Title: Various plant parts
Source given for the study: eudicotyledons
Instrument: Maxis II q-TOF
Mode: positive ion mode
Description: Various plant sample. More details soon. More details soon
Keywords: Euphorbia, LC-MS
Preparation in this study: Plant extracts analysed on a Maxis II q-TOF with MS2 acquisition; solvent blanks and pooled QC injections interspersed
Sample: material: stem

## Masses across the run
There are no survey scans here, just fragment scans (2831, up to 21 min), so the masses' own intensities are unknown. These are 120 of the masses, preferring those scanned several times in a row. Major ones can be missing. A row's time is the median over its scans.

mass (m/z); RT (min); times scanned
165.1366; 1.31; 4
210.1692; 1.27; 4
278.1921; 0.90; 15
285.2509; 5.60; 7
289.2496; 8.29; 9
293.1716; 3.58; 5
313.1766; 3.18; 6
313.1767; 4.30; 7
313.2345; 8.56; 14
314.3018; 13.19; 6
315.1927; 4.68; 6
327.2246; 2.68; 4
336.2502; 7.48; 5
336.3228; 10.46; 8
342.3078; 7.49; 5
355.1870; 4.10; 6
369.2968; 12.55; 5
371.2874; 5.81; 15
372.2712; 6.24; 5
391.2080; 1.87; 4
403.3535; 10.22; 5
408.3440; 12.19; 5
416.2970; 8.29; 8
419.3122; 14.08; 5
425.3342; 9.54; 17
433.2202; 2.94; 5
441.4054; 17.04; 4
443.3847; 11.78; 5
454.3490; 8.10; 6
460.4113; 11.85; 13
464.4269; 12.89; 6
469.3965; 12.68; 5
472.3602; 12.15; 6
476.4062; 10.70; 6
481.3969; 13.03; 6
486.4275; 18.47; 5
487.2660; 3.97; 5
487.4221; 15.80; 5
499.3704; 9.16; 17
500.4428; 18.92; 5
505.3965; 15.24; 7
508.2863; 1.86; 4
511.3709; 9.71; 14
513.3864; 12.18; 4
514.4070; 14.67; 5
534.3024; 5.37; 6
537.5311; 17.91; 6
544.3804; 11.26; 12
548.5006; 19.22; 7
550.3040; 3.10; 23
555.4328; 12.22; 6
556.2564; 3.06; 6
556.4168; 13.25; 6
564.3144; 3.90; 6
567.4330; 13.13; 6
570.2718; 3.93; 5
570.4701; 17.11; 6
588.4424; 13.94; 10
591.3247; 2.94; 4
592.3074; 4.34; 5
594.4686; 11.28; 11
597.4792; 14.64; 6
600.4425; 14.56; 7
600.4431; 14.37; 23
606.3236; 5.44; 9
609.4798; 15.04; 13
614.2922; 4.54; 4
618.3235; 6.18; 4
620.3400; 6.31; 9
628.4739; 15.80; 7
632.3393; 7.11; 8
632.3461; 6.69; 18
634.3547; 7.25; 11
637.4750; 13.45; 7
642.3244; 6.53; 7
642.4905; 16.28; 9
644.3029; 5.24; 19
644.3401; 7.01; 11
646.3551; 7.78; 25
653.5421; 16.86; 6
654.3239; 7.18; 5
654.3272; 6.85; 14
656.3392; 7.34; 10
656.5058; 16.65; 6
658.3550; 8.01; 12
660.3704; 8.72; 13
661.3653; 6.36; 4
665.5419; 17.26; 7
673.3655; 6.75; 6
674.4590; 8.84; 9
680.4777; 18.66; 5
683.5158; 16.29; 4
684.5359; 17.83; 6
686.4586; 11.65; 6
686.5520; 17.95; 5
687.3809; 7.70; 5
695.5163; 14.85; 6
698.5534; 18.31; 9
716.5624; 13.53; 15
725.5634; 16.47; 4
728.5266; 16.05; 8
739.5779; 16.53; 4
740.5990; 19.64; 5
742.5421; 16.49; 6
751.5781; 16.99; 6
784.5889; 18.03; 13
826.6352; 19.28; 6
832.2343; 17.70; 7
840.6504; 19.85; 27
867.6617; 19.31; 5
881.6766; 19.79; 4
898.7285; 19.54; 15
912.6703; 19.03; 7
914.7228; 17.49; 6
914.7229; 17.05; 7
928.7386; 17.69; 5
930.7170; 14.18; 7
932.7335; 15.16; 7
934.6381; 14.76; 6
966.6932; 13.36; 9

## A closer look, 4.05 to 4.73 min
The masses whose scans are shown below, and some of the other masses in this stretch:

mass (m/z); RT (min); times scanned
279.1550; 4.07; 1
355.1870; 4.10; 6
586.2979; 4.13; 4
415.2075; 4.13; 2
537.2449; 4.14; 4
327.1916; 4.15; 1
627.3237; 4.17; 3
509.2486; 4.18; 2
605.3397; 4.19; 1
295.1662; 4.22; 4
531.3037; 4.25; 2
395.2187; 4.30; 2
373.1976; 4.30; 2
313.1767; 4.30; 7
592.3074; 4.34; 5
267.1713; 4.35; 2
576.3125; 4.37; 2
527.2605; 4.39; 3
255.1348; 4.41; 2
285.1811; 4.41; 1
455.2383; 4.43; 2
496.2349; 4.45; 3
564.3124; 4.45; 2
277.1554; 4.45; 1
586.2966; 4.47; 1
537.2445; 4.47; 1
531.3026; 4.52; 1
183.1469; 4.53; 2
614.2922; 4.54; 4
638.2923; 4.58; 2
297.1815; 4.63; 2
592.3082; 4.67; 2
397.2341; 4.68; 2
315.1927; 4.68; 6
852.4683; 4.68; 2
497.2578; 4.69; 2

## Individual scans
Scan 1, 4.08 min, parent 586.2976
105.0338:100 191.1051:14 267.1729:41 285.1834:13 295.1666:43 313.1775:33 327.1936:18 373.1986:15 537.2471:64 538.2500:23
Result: C32H44NO9+; most likely C32H40O9 as [M+NH4]+. No structure assigned.
Peak formulas, by exact mass:
- 105.0338: C7H5O+
- 191.1051: C12H15O2+
- 267.1729: C19H23O+
- 285.1834: C19H25O2+
- 295.1666: C20H23O2+
- 313.1775: C20H25O3+
- 327.1936: C21H27O3+
- 373.1986: C22H29O5+
- 537.2471: C31H37O8+

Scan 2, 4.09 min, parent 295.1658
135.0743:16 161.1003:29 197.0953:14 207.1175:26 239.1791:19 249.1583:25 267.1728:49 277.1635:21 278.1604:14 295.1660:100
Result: Ion formula probably C20H23O2+. This scan alone may not settle the call.

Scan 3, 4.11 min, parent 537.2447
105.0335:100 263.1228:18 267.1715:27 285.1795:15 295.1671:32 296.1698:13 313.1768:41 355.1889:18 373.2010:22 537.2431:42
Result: Composition C31H37O8+; not identified further.
Peak formulas, by exact mass:
- 105.0335: C7H5O+
- 267.1715: C19H23O+
- 295.1671: C20H23O2+
- 313.1768: C20H25O3+
- 355.1889: C22H27O4+ (loss of C9H10O4)
- 373.2010: C22H29O5+ (loss of C9H8O3)
- 537.2431: C31H37O8+ precursor

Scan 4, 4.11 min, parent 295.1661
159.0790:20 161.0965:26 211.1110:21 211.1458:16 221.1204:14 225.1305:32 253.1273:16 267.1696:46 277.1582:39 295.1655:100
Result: Ion formula probably C20H23O2+. This scan alone may not settle the call.

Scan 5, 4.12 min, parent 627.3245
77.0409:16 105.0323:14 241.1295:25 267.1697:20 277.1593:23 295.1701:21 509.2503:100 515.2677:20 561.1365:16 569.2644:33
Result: Composition C34H47N2O9+; not identified further. This ion alone may not settle the call.
Peak formulas, by exact mass:
- 105.0323: C7H5O+
- 241.1295: C9H21O7+
- 267.1697: C14H23N2O3+
- 277.1593: C20H21O+
- 295.1701: C20H23O2+
- 515.2677: C29H39O8+ (loss of C5H8N2O)

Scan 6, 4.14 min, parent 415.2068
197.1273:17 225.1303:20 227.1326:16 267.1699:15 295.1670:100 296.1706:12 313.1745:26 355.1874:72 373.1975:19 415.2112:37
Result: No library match. Ranked ion formulas (unconfirmed): C19H31N2O8+, score 0.14. Losses from the precursor: C2H2O to 373.1975, C2H4O2 to 355.1874.

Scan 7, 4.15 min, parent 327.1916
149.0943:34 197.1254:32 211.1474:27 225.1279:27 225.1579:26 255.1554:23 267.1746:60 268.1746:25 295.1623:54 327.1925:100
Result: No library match. Formula: undetermined. Losses from the precursor: CH4O to 295.1623.

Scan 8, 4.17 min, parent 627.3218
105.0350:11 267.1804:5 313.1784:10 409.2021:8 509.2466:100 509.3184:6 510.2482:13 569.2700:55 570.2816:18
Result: Ion formula probably C34H47N2O9+. This ion alone may not settle the call.
Peak formulas, by exact mass:
- 105.0350: C7H5O+
- 267.1804: C12H27O6+
- 409.2021: C25H29O5+
- 569.2700: C32H41O9+ (loss of C2H6N2)

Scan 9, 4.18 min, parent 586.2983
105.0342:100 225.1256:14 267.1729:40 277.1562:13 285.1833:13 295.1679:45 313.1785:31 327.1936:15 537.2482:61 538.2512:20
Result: C32H44NO9+; most likely C32H40O9 as [M+NH4]+. No structure assigned.
Peak formulas, by exact mass:
- 105.0342: C7H5O+
- 225.1256: C16H17O+
- 267.1729: C19H23O+
- 277.1562: C20H21O+
- 285.1833: C19H25O2+
- 295.1679: C20H23O2+
- 313.1785: C20H25O3+
- 327.1936: C21H27O3+
- 537.2482: C31H37O8+

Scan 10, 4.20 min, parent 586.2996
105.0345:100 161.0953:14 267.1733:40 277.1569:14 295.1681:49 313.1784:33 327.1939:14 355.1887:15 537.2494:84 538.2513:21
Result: C32H44NO9+; most likely C32H40O9 as [M+NH4]+. No structure assigned.
Peak formulas, by exact mass:
- 105.0345: C7H5O+
- 161.0953: C11H13O+
- 267.1733: C19H23O+
- 277.1569: C20H21O+
- 295.1681: C20H23O2+
- 313.1784: C20H25O3+
- 327.1939: C21H27O3+
- 355.1887: C22H27O4+
- 537.2494: C31H37O8+

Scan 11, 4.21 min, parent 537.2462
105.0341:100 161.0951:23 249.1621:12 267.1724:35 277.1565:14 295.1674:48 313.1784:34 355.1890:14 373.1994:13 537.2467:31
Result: Composition C31H37O8+; not identified further.
Peak formulas, by exact mass:
- 105.0341: C7H5O+
- 161.0951: C11H13O+
- 249.1621: C19H21+
- 267.1724: C19H23O+
- 277.1565: C20H21O+
- 295.1674: C20H23O2+
- 313.1784: C20H25O3+
- 355.1890: C22H27O4+ (loss of C9H10O4)
- 373.1994: C22H29O5+ (loss of C9H8O3)
- 537.2467: C31H37O8+ precursor

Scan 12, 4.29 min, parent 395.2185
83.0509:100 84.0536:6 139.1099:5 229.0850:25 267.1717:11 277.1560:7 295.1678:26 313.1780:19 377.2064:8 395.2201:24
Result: Composition C25H31O4+; not identified further.

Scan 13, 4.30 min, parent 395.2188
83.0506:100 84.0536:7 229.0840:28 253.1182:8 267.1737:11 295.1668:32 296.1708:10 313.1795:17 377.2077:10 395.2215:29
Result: Composition C25H31O4+; not identified further.
Peak formulas, by exact mass:
- 83.0506: C5H7O+
- 229.0840: C14H13O3+ (loss of C11H18O)
- 267.1737: C19H23O+ (loss of C6H8O3)
- 295.1668: C20H23O2+ (loss of C5H8O2)
- 313.1795: C20H25O3+ (loss of C5H6O)
- 377.2077: C25H29O3+ (loss of H2O)
- 395.2215: C25H31O4+ precursor

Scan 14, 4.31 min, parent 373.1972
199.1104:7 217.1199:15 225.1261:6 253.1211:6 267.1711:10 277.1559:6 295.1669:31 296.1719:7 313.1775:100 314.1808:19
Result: Ion formula probably C22H29O5+.
Peak formulas, by exact mass:
- 199.1104: C14H15O+ (loss of C8H14O4)
- 217.1199: C14H17O2+ (loss of C8H12O3)
- 225.1261: C16H17O+ (loss of C6H12O4)
- 253.1211: C17H17O2+ (loss of C5H12O3)
- 267.1711: C19H23O+ (loss of C3H6O4)
- 277.1559: C20H21O+
- 295.1669: C20H23O2+ (loss of C2H6O3)
- 313.1775: C20H25O3+ (loss of C2H4O2)

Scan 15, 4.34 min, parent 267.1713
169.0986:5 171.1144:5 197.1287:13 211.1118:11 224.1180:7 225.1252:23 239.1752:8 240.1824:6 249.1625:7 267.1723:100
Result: Composition C19H23O+; not identified further. May be an in-source fragment.
Peak formulas, by exact mass:
- 211.1118: C15H15O+ (loss of C4H8)
- 225.1252: C16H17O+ (loss of C3H6)
- 249.1625: C19H21+ (loss of H2O)
- 267.1723: C19H23O+ precursor

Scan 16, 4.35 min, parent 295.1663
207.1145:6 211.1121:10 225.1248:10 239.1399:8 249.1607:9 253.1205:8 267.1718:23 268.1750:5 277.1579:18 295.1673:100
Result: Composition C20H23O2+; not identified further. May be an in-source fragment.
Peak formulas, by exact mass:
- 207.1145: C16H15+ (loss of C4H8O2)
- 211.1121: C15H15O+ (loss of C5H8O)
- 225.1248: C16H17O+ (loss of C4H6O)
- 239.1399: C17H19O+ (loss of C3H4O)
- 249.1607: C19H21+ (loss of CH2O2)
- 253.1205: C17H17O2+ (loss of C3H6)
- 267.1718: C19H23O+ (loss of CO)
- 277.1579: C20H21O+ (loss of H2O)
- 295.1673: C20H23O2+ precursor

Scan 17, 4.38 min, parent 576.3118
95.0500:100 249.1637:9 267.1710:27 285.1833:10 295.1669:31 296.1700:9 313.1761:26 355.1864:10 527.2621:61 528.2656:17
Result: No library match. Ranked ion formulas (unconfirmed): C24H51NO12P+, score 0.13.

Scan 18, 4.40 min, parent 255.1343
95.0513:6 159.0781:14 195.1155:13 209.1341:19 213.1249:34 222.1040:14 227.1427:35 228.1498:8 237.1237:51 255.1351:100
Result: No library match. Ranked ion formulas (unconfirmed): C10H24O5P+, score 0.13. Losses from the precursor: H2O to 237.1237, C2H2O to 213.1249.

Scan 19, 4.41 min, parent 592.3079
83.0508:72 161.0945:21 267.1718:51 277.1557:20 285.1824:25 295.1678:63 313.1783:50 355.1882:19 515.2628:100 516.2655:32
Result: C31H46NO10+; most likely C31H42O10 as [M+NH4]+. No structure assigned.
Peak formulas, by exact mass:
- 83.0508: C5H7O+
- 161.0945: C11H13O+
- 267.1718: C19H23O+
- 277.1557: C20H21O+
- 285.1824: C19H25O2+
- 295.1678: C20H23O2+
- 313.1783: C20H25O3+
- 355.1882: C22H27O4+
- 515.2628: C29H39O8+ (loss of C2H7NO2)

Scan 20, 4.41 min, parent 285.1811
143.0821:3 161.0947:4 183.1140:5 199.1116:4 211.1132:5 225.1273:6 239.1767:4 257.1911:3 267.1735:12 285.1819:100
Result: Ion formula probably C19H25O2+. May be an in-source fragment.
Peak formulas, by exact mass:
- 161.0947: C11H13O+ (loss of C8H12O)
- 199.1116: C14H15O+ (loss of C5H10O)
- 211.1132: C15H15O+ (loss of C4H10O)
- 225.1273: C16H17O+ (loss of C3H8O)
- 239.1767: C18H23+ (loss of CH2O2)
- 257.1911: C18H25O+ (loss of CO)
- 267.1735: C19H23O+ (loss of H2O)
- 285.1819: C19H25O2+ precursor

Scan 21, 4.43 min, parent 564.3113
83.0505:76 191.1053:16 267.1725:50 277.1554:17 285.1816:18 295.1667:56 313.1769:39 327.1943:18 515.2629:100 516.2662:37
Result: C30H46NO9+; most likely C30H42O9 as [M+NH4]+. No structure assigned. Likely class: Prenol lipids.
Candidates for C30H42O9 [M+NH4]+, with the chance of each:
- CC=C(C)C(=O)OC1C(C)=CC23OC2(CC(C)C3OC(C)=O)C(=O)C(C)C(OC(C)=O)C2C(C1OC)C2(C)C: 0.15
- CC=C(C)C(=O)OC1C(C)C(=O)C23CC(C)C(OC(C)=O)C2(C=C(C)C(OC(C)=O)C(OC)C2C1C2(C)C)O3 (in silico): 0.04
- not listed: 0.81
Peak formulas, by exact mass:
- 83.0505: C5H7O+
- 191.1053: C12H15O2+
- 267.1725: C19H23O+
- 277.1554: C20H21O+
- 285.1816: C19H25O2+
- 295.1667: C20H23O2+
- 313.1769: C20H25O3+
- 327.1943: C21H27O3+
- 515.2629: C29H39O8+

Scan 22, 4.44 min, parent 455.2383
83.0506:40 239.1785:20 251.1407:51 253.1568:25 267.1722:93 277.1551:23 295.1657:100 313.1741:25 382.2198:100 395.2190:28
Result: Ion formula probably C27H35O6+. This scan alone may not settle the call.
Peak formulas, by exact mass:
- 83.0506: C5H7O+
- 239.1785: C18H23+
- 251.1407: C18H19O+
- 253.1568: C18H21O+
- 267.1722: C19H23O+ (loss of C8H12O5)
- 277.1551: C20H21O+ (loss of C7H14O5)
- 295.1657: C20H23O2+ (loss of C7H12O4)
- 395.2190: C25H31O4+ (loss of C2H4O2)

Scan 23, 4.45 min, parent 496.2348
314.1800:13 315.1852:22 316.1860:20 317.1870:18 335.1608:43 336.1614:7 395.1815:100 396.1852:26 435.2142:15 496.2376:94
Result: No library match. Ranked ion formulas (unconfirmed): C25H38NO7S+, score 0.08.

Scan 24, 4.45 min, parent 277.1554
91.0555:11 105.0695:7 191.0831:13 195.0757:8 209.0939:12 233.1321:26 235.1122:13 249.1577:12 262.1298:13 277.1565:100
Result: Ion formula probably C20H21O+. May be an in-source fragment.
Peak formulas, by exact mass:
- 91.0555: C7H7+ (loss of C13H14O)
- 105.0695: C8H9+ (loss of C12H12O)
- 191.0831: C15H11+ (loss of C5H10O)
- 209.0939: C15H13O+ (loss of C5H8)
- 233.1321: C18H17+ (loss of C2H4O)
- 235.1122: C17H15O+ (loss of C3H6)
- 277.1565: C20H21O+ precursor

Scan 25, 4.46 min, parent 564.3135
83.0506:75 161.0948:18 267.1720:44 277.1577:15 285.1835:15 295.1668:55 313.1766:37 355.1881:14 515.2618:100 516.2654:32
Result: C30H46NO9+; most likely C30H42O9 as [M+NH4]+. No structure assigned. Likely class: Prenol lipids.
Candidates for C30H42O9 [M+NH4]+, with the chance of each:
- CC=C(C)C(=O)OC1C(C)=CC23OC2(CC(C)C3OC(C)=O)C(=O)C(C)C(OC(C)=O)C2C(C1OC)C2(C)C: 0.09
- CC=C(C)C(=O)OC1C(C)C(=O)C23CC(C)C(OC(C)=O)C2(C=C(C)C(OC(C)=O)C(OC)C2C1C2(C)C)O3 (in silico): 0.05
- not listed: 0.86
Peak formulas, by exact mass:
- 83.0506: C5H7O+
- 161.0948: C11H13O+
- 267.1720: C19H23O+
- 277.1577: C20H21O+
- 285.1835: C19H25O2+
- 295.1668: C20H23O2+
- 313.1766: C20H25O3+
- 355.1881: C22H27O4+
- 515.2618: C29H39O8+

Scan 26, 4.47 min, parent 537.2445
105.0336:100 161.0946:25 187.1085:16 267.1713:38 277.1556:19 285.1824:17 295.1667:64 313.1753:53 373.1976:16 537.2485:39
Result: Ion formula probably C29H38NaO8+. This ion alone may not settle the call.
Peak formulas, by exact mass:
- 105.0336: C7H5O+
- 187.1085: C11H16NaO+
- 313.1753: C18H26NaO3+
- 537.2485: C29H38NaO8+ precursor

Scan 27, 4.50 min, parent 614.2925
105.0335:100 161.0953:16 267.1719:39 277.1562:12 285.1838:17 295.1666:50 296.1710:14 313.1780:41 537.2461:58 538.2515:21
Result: C33H44NO10+; most likely C33H40O10 as [M+NH4]+. No structure assigned.
Peak formulas, by exact mass:
- 105.0335: C7H5O+
- 161.0953: C11H13O+
- 267.1719: C19H23O+
- 277.1562: C20H21O+
- 285.1838: C19H25O2+
- 295.1666: C20H23O2+
- 313.1780: C20H25O3+
- 537.2461: C31H37O8+ (loss of C2H7NO2)

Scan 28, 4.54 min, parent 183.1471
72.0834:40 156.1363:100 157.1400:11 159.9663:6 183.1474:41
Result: C10H19N2O+; most likely C10H18N2O as [M+H]+. No structure assigned.
Candidates, with the chance of each:
- N-(1-cyano-2-methylpropyl)-3-methylbutanamide, CC(C)CC(=O)NC(C#N)C(C)C as [M+H]+: 0.08
- Valrocemide, CCCC(CCC)C(=O)NCC(N)=O as [M+H-H2O]+: 0.04
- N-(1-cyano-2-methylpropyl)-2,2-dimethylpropanamide, CC(C)C(C#N)NC(=O)C(C)(C)C as [M+H]+: 0.04
- not listed: 0.84
Peak formulas, by exact mass:
- 156.1363: C9H18NO+ (loss of HCN)
- 183.1474: C10H19N2O+ precursor

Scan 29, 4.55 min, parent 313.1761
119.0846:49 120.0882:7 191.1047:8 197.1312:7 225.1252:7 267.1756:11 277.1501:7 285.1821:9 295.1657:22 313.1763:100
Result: Ion formula probably C20H25O3+. This scan alone may not settle the call.
Peak formulas, by exact mass:
- 119.0846: C9H11+ (loss of C11H14O3)
- 191.1047: C12H15O2+ (loss of C8H10O)
- 197.1312: C15H17+ (loss of C5H8O3)
- 225.1252: C16H17O+ (loss of C4H8O2)
- 267.1756: C19H23O+ (loss of CH2O2)
- 285.1821: C19H25O2+ (loss of CO)
- 295.1657: C20H23O2+ (loss of H2O)
- 313.1763: C20H25O3+ precursor

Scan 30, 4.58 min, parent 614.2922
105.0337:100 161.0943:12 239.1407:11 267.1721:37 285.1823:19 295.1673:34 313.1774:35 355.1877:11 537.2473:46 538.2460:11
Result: C33H44NO10+; most likely C33H40O10 as [M+NH4]+. No structure assigned.
Peak formulas, by exact mass:
- 105.0337: C7H5O+
- 161.0943: C11H13O+
- 239.1407: C17H19O+
- 267.1721: C19H23O+
- 285.1823: C19H25O2+
- 295.1673: C20H23O2+
- 313.1774: C20H25O3+
- 355.1877: C22H27O4+
- 537.2473: C31H37O8+ (loss of C2H7NO2)
- 538.2460: C30H36NO8+ (loss of C3H8O2)

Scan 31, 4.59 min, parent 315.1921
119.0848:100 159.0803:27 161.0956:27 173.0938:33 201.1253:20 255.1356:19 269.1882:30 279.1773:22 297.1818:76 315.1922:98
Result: Ion formula probably C20H27O3+. This scan alone may not settle the call.
Peak formulas, by exact mass:
- 119.0848: C9H11+ (loss of C11H16O3)
- 159.0803: C11H11O+ (loss of C9H16O2)
- 161.0956: C11H13O+ (loss of C9H14O2)
- 173.0938: C12H13O+ (loss of C8H14O2)
- 201.1253: C14H17O+ (loss of C6H10O2)
- 255.1356: C17H19O2+ (loss of C3H8O)
- 269.1882: C19H25O+ (loss of CH2O2)
- 297.1818: C20H25O2+ (loss of H2O)
- 315.1922: C20H27O3+ precursor

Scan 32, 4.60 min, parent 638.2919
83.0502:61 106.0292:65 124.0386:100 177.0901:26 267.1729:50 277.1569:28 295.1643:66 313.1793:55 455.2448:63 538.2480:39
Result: Ion formula probably C33H45NNaO10+. This ion alone may not settle the call.
Peak formulas, by exact mass:
- 83.0502: C5H7O+
- 106.0292: C6H4NO+
- 124.0386: C6H6NO2+
- 295.1643: C18H24NaO2+
- 538.2480: C30H36NO8+

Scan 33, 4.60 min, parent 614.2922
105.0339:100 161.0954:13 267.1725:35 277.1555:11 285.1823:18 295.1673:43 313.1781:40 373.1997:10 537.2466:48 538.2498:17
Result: Composition C31H45NNaO10+; not identified further. This ion alone may not settle the call.
Peak formulas, by exact mass:
- 105.0339: C7H5O+
- 161.0954: C11H13O+

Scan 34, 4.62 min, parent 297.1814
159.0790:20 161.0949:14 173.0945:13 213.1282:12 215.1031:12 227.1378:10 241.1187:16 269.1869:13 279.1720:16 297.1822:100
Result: Ion formula probably C20H25O2+.
Peak formulas, by exact mass:
- 159.0790: C11H11O+ (loss of C9H14O)
- 161.0949: C11H13O+ (loss of C9H12O)
- 173.0945: C12H13O+ (loss of C8H12O)
- 213.1282: C15H17O+ (loss of C5H8O)
- 269.1869: C19H25O+ (loss of CO)
- 279.1720: C20H23O+ (loss of H2O)
- 297.1822: C20H25O2+ precursor

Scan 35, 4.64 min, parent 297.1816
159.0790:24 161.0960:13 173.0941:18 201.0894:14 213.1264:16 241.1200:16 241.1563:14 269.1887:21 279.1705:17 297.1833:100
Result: Composition C20H25O2+; not identified further.
Candidates for C20H26O3 [M+H-H2O]+, with the chance of each:
- CC1=CC2C(C)=CC(=O)C23C(=O)C(C)CC2C(C3C1O)C2(C)C: 0.05
- Sikkimenoid E from S.guyanensis, C=C1CCC2C(C3C(C)C(=O)C4=C(C(=O)C(C)C4O)C13)C2(C)C: 0.05
- not listed: 0.90
Peak formulas, by exact mass:
- 159.0790: C11H11O+ (loss of C9H14O)
- 161.0960: C11H13O+ (loss of C9H12O)
- 173.0941: C12H13O+ (loss of C8H12O)
- 201.0894: C13H13O2+ (loss of C7H12)
- 213.1264: C15H17O+ (loss of C5H8O)
- 241.1200: C16H17O2+ (loss of C4H8)
- 241.1563: C17H21O+ (loss of C3H4O)
- 269.1887: C19H25O+ (loss of CO)
- 279.1705: C20H23O+ (loss of H2O)
- 297.1833: C20H25O2+ precursor

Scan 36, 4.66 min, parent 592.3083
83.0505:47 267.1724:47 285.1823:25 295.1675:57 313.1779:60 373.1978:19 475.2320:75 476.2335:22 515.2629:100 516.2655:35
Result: C31H46NO10+; most likely C31H42O10 as [M+NH4]+. No structure assigned.
Peak formulas, by exact mass:
- 83.0505: C5H7O+
- 267.1724: C19H23O+
- 285.1823: C19H25O2+
- 295.1675: C20H23O2+
- 313.1779: C20H25O3+
- 373.1978: C22H29O5+
- 475.2320: C26H35O8+ (loss of C5H11NO2)
- 515.2629: C29H39O8+ (loss of C2H7NO2)

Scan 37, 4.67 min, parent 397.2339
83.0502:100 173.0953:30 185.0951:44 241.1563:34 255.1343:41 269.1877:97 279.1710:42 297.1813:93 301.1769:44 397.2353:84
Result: Composition C25H33O4+; not identified further.
Peak formulas, by exact mass:
- 83.0502: C5H7O+
- 173.0953: C12H13O+
- 185.0951: C13H13O+
- 241.1563: C17H21O+ (loss of C8H12O3)
- 269.1877: C19H25O+ (loss of C6H8O3)
- 279.1710: C20H23O+ (loss of C5H10O3)
- 297.1813: C20H25O2+ (loss of C5H8O2)
- 301.1769: C19H25O3+ (loss of C6H8O)
- 397.2353: C25H33O4+ precursor

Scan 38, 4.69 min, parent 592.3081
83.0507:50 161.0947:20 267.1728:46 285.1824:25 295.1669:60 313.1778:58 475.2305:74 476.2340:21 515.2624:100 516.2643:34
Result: Composition C31H46NO10+; not identified further.
Peak formulas, by exact mass:
- 83.0507: C5H7O+
- 161.0947: C11H13O+
- 267.1728: C19H23O+
- 285.1824: C19H25O2+
- 295.1669: C20H23O2+
- 313.1778: C20H25O3+
- 475.2305: C26H35O8+ (loss of C5H11NO2)
- 515.2624: C29H39O8+ (loss of C2H7NO2)

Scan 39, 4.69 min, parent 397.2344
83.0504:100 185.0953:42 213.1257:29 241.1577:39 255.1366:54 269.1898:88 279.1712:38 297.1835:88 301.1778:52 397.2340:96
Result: Composition C25H33O4+; not identified further.
Peak formulas, by exact mass:
- 83.0504: C5H7O+
- 185.0953: C13H13O+
- 213.1257: C15H17O+ (loss of C10H16O3)
- 241.1577: C17H21O+ (loss of C8H12O3)
- 255.1366: C17H19O2+ (loss of C8H14O2)
- 269.1898: C19H25O+ (loss of C6H8O3)
- 279.1712: C20H23O+ (loss of C5H10O3)
- 297.1835: C20H25O2+ (loss of C5H8O2)
- 301.1778: C19H25O3+ (loss of C6H8O)
- 397.2340: C25H33O4+ precursor

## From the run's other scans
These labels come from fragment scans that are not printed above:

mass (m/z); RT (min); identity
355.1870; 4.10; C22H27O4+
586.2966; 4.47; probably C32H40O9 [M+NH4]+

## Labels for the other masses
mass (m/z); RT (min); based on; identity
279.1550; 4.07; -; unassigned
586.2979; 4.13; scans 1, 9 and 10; probably C32H40O9 [M+NH4]+
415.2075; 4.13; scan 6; unassigned
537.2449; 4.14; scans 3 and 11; C31H37O8+
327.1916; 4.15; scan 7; unassigned
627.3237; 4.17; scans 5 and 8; probably C34H47N2O9+
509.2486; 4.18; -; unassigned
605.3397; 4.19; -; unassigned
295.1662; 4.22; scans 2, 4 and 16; tentatively C20H23O2+
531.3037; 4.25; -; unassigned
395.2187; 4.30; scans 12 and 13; probably C25H31O4+
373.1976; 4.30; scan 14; tentatively C22H29O5+
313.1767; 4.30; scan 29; tentatively C20H25O3+
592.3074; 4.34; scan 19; probably C31H42O10 [M+NH4]+
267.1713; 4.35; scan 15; probably C19H23O+
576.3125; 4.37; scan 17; unassigned
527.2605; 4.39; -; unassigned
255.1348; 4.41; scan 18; unassigned
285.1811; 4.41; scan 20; tentatively C19H25O2+
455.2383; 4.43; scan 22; tentatively C27H35O6+
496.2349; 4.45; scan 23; unassigned
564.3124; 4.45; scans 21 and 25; probably C30H42O9 [M+NH4]+
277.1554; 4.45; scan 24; tentatively C20H21O+
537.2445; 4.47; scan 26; tentatively C29H38NaO8+
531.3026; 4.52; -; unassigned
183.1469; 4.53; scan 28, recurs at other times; probably C10H18N2O [M+H]+ (perhaps background, or a peak's tail)
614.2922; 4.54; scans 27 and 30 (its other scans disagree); probably C33H40O10 [M+NH4]+
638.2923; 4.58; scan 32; tentatively C33H45NNaO10+
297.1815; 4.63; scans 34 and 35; tentatively C20H25O2+
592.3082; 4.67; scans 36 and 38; probably C31H42O10 [M+NH4]+
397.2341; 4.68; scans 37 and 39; C25H33O4+
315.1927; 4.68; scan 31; tentatively C20H27O3+
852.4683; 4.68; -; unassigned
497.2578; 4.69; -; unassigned